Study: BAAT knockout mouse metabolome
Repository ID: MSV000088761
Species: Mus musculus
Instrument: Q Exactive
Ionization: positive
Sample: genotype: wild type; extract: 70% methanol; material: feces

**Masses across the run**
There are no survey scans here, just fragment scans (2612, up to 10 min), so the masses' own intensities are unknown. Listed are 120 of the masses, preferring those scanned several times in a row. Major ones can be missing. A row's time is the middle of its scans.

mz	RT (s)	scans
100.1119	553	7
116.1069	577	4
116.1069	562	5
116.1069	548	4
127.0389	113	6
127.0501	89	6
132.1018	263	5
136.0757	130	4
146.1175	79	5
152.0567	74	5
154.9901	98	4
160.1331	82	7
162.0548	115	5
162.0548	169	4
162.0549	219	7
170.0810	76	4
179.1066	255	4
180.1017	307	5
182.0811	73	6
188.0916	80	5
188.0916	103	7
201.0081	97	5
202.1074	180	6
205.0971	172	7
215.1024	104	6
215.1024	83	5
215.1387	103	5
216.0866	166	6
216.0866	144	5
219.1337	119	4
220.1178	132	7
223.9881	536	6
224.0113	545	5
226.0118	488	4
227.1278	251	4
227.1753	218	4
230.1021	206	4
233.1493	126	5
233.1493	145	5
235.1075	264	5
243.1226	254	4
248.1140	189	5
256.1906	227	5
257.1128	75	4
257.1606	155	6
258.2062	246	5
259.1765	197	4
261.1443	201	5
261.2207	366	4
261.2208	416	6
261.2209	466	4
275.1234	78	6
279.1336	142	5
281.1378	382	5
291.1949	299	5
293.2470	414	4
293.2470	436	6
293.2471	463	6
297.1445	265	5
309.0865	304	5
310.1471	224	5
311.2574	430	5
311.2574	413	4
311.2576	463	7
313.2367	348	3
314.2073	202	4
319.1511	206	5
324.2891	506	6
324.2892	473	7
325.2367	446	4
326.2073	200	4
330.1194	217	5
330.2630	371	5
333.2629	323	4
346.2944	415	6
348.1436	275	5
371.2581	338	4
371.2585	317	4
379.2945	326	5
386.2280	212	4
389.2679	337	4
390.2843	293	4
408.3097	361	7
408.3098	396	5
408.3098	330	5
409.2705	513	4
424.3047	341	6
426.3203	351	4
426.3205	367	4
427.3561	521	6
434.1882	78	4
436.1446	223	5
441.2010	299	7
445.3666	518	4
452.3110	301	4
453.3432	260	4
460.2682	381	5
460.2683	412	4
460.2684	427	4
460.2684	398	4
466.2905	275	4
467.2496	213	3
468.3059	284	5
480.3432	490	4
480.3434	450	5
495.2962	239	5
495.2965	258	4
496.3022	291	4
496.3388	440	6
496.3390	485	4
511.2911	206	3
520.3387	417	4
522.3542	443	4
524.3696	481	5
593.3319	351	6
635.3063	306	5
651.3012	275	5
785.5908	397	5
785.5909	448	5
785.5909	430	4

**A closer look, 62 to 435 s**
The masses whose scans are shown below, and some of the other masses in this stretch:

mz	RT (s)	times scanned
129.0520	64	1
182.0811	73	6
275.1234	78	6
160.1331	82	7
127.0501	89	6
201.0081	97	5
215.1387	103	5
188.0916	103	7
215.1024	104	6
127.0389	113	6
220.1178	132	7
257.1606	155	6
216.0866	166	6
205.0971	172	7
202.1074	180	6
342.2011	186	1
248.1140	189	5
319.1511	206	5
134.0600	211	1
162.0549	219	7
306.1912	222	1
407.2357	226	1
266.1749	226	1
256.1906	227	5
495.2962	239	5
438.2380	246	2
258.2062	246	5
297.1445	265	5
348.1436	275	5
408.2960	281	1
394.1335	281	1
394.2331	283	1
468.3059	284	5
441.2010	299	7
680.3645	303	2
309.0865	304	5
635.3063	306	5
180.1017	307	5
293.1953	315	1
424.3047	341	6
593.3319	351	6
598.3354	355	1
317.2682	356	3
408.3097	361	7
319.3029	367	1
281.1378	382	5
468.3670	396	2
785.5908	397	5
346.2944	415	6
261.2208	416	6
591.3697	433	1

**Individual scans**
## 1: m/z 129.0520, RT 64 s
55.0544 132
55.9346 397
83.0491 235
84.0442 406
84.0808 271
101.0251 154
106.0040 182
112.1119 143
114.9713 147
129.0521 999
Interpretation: By mass alone: 84.0442 C4H6NO+. Often a marker: 84.0442 (glutamate or glutamine fragment); isomers are possible. Formula: undetermined. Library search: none.

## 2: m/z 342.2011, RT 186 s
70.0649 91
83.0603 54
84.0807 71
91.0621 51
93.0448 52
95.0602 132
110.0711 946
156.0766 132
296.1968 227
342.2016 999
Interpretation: Likely formula C16H27N3O5 ([M+H]+, ion C16H28N3O5+). Class: Carboxylic acids and derivatives.
Fragment ions: 342.2016 = precursor | 296.1968 = C15H26N3O3+ | 156.0766 = C6H10N3O2+ | 110.0711 = C5H8N3+ | 95.0602 = C5H7N2+ | 93.0448 = C5H5N2+ | 84.0807 = C5H10N+ | 83.0603 = C4H7N2+ | 70.0649 = C4H8N+
Ranked candidates for C16H27N3O5 [M+H]+: 0.16 O=C(CC(O)CCCCCCCO)NC(Cc1cnc[nH]1)C(=O)O (in silico) | 0.84 something else

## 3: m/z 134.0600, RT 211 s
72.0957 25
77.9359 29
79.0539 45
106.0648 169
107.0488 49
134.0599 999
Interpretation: Likely formula C8H7NO ([M+H]+, ion C8H8NO+).
Fragment ions: 134.0599 = precursor | 107.0488 = C7H7O+ | 106.0648 = C7H8N+ | 79.0539 = C6H7+
Ranked candidates for C8H7NO [M+H]+: 0.19 2-Oxindole, O=C1Cc2ccccc2N1 | 0.04 8-oxoocta-2,4,6-trienenitrile, N#CC=CC=CC=CC=O | 0.03 1H-isoindol-4-ol, Oc1cccc2c1C=NC2 | 0.74 something else

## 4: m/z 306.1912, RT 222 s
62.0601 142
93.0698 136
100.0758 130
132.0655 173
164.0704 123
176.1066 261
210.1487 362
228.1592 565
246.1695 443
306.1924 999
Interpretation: Likely formula C14H27NO6 ([M+H]+, ion C14H28NO6+).
Fragment ions: 306.1924 = precursor | 246.1695 = C12H24NO4+ | 228.1592 = C12H22NO3+ | 210.1487 = C12H20NO2+ | 176.1066 = C11H14NO+ | 164.0704 = C9H10NO2+ | 132.0655 = C5H10NO3+ | 100.0758 = C5H10NO+ | 93.0698 = C7H9+ | 62.0601 = C2H8NO+

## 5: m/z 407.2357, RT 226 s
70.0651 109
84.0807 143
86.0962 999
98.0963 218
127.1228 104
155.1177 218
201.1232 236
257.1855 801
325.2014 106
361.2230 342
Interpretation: By mass alone: 155.1177 C8H15N2O+, 127.1228 C7H15N2+, 98.0963 C6H12N+, 86.0962 C5H12N+, 84.0807 C5H10N+, 70.0651 C4H8N+. Often a marker: 86.0962 (leucine or isoleucine immonium); isomers are possible. Formula: undetermined. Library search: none.

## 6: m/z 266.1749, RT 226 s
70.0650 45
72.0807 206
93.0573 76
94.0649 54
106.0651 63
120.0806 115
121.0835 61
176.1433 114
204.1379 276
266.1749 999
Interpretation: Tentative composition C15H24NO3+.
Fragment ions: 266.1749 = precursor | 204.1379 = C13H18NO+ | 176.1433 = C12H18N+ | 120.0806 = C8H10N+ | 106.0651 = C7H8N+ | 94.0649 = C6H8N+ | 93.0573 = C6H7N+• | 72.0807 = C4H10N+ | 70.0650 = C4H8N+

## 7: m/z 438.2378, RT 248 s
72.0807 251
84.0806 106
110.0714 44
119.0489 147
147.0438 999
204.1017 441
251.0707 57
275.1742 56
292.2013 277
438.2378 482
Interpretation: [M+H]+ of C25H31N3O4; best candidate, uncertain: Dicoumaroyl Spermidine, O=C(C=Cc1ccc(O)cc1)NCCCCNCCCNC(=O)C=Cc1ccc(O)cc1.
Fragment ions: 438.2378 = precursor | 292.2013 = C16H26N3O2+ | 275.1742 = C16H23N2O2+ | 251.0707 = C16H11O3+ | 204.1017 = C12H14NO2+ | 147.0438 = C9H7O2+ | 119.0489 = C8H7O+ | 110.0714 = C5H8N3+ | 84.0806 = C5H10N+ | 72.0807 = C4H10N+
Ranked candidates for C25H31N3O4 [M+H]+: 0.52 Dicoumaroyl Spermidine, O=C(C=Cc1ccc(O)cc1)NCCCCNCCCNC(=O)C=Cc1ccc(O)cc1 | 0.09 O=C1CC(c2ccc(O)cc2)NCCCN(C(=O)C=Cc2ccc(O)cc2)CCCCN1 | 0.03 O=C1CC(c2ccc(O)cc2)NCCCCN(C(=O)C=Cc2ccc(O)cc2)CCCN1 (in silico) | 0.36 something else

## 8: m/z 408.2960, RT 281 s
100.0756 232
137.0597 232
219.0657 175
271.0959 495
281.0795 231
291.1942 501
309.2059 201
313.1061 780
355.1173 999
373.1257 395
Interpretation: By mass alone: 137.0597 C8H9O2+, 100.0756 C5H10NO+. Formula: undetermined. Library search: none.

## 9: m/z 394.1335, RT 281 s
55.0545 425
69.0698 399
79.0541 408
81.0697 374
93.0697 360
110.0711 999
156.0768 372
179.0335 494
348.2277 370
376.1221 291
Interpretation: Tentative composition C15H24NO11+. This scan alone may not settle the call.
Fragment ions: 376.1221 = C15H22NO10+ | 179.0335 = C9H7O4+ | 93.0697 = C7H9+ | 81.0697 = C6H9+ | 79.0541 = C6H7+ | 69.0698 = C5H9+ | 55.0545 = C4H7+
Ranked candidates for C15H23NO11 [M+H]+: 0.11 CC(=O)NC1C(O)CC(O)(C(=O)O)OC1C(OC(C)=O)C(O)COC(C)=O | 0.89 something else

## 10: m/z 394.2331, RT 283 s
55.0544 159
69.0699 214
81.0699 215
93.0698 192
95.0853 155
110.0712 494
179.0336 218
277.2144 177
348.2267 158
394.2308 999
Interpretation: Formula candidates: C20H32N3O5+ 0.81. Top candidate: [M+H]+ of C20H31N3O5. Assuming C20H32N3O5+: assigned ions: 348.2267 C19H30N3O3+, 179.0336 C9H7O4+, 110.0712 C5H8N3+, 95.0853 C7H11+, 93.0698 C7H9+, 81.0699 C6H9+, 69.0699 C5H9+, 55.0544 C4H7+. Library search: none.

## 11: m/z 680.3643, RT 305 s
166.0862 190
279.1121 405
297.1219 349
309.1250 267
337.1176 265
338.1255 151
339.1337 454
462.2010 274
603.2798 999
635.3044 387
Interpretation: Formula: undetermined. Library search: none.

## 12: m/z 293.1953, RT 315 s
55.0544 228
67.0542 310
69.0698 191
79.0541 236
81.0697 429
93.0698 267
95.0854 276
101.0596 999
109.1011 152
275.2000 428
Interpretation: Tentative composition C14H29O6+.
Fragment ions: 109.1011 = C8H13+ | 101.0596 = C5H9O2+ | 95.0854 = C7H11+ | 93.0698 = C7H9+ | 81.0697 = C6H9+ | 79.0541 = C6H7+ | 69.0698 = C5H9+ | 67.0542 = C5H7+ | 55.0544 = C4H7+

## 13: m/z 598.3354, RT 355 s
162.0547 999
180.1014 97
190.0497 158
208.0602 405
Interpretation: Formula candidates: C34H48NO8+ 0.50. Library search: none.

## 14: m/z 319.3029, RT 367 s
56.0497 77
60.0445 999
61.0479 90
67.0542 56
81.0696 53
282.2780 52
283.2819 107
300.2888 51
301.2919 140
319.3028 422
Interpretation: Neutral losses: H2O to 301.2919, 2 H2O to 283.2819. By mass alone: 81.0696 C6H9+, 67.0542 C5H7+, 60.0445 C2H6NO+, 56.0497 C3H6N+. Formula: undetermined. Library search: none.

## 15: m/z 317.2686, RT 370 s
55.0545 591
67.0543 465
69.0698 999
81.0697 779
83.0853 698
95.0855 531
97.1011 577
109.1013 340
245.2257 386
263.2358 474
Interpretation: [M+H]+ of C18H36O4; probably 9,10-Dihydroxystearic acid, CCCCCCCCC(O)C(O)CCCCCCCC(=O)O or a near isomer. Class: Fatty Acyls.
Fragment ions: 263.2358 = C18H31O+ | 245.2257 = C18H29+ | 109.1013 = C8H13+ | 97.1011 = C7H13+ | 95.0855 = C7H11+ | 83.0853 = C6H11+ | 81.0697 = C6H9+ | 69.0698 = C5H9+ | 67.0543 = C5H7+ | 55.0545 = C4H7+

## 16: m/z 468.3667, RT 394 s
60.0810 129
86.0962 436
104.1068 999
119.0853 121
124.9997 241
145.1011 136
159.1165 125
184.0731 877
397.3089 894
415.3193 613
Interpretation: By mass alone: 159.1165 C12H15+, 145.1011 C11H13+, 119.0853 C9H11+, 104.1068 C5H14NO+, 86.0962 C5H12N+, 60.0810 C3H10N+. Often a marker: 104.1068 (choline); isomers are possible. Formula: undetermined. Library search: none.

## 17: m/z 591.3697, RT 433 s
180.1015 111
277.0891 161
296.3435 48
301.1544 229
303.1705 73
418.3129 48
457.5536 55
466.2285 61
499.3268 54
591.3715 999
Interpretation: Formula: undetermined. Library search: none.

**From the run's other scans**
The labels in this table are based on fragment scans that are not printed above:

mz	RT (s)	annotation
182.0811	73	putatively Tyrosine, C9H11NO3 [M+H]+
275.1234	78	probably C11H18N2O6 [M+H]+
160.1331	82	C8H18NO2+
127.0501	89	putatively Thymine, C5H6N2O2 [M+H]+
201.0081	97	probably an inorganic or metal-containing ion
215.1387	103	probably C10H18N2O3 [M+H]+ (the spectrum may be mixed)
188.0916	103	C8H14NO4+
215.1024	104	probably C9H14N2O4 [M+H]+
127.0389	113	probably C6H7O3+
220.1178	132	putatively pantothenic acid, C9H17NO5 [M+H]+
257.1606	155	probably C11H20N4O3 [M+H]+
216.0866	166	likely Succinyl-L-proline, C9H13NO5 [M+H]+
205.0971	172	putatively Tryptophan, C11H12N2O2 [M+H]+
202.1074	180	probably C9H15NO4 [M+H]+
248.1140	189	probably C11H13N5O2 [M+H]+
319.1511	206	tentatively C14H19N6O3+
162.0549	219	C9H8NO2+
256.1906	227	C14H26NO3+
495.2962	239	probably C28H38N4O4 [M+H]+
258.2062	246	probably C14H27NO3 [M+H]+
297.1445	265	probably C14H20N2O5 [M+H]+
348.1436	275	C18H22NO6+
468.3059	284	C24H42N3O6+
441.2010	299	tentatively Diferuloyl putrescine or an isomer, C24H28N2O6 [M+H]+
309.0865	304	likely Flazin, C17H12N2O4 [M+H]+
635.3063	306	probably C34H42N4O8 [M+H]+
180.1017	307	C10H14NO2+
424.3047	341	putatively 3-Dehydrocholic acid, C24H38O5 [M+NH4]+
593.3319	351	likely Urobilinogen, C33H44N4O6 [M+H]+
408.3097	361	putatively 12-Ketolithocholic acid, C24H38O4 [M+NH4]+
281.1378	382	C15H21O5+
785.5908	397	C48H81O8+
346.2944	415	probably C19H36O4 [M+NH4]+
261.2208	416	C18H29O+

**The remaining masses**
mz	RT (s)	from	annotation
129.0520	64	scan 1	unlabelled
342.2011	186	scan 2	probably C16H27N3O5 [M+H]+
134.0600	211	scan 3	probably C8H7NO [M+H]+
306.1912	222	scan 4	probably C14H27NO6 [M+H]+
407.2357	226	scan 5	unlabelled
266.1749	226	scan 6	tentatively C15H24NO3+
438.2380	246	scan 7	tentatively Dicoumaroyl Spermidine, C25H31N3O4 [M+H]+
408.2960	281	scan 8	unlabelled
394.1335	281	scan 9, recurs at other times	tentatively C15H24NO11+ (perhaps background, or a peak's tail)
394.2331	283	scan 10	unlabelled
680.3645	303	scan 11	unlabelled
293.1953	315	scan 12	tentatively C14H29O6+
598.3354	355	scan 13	unlabelled
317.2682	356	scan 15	likely 9,10-Dihydroxystearic acid or an isomer, C18H36O4 [M+H]+
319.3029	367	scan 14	unlabelled
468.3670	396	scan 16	unlabelled
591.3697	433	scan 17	unlabelled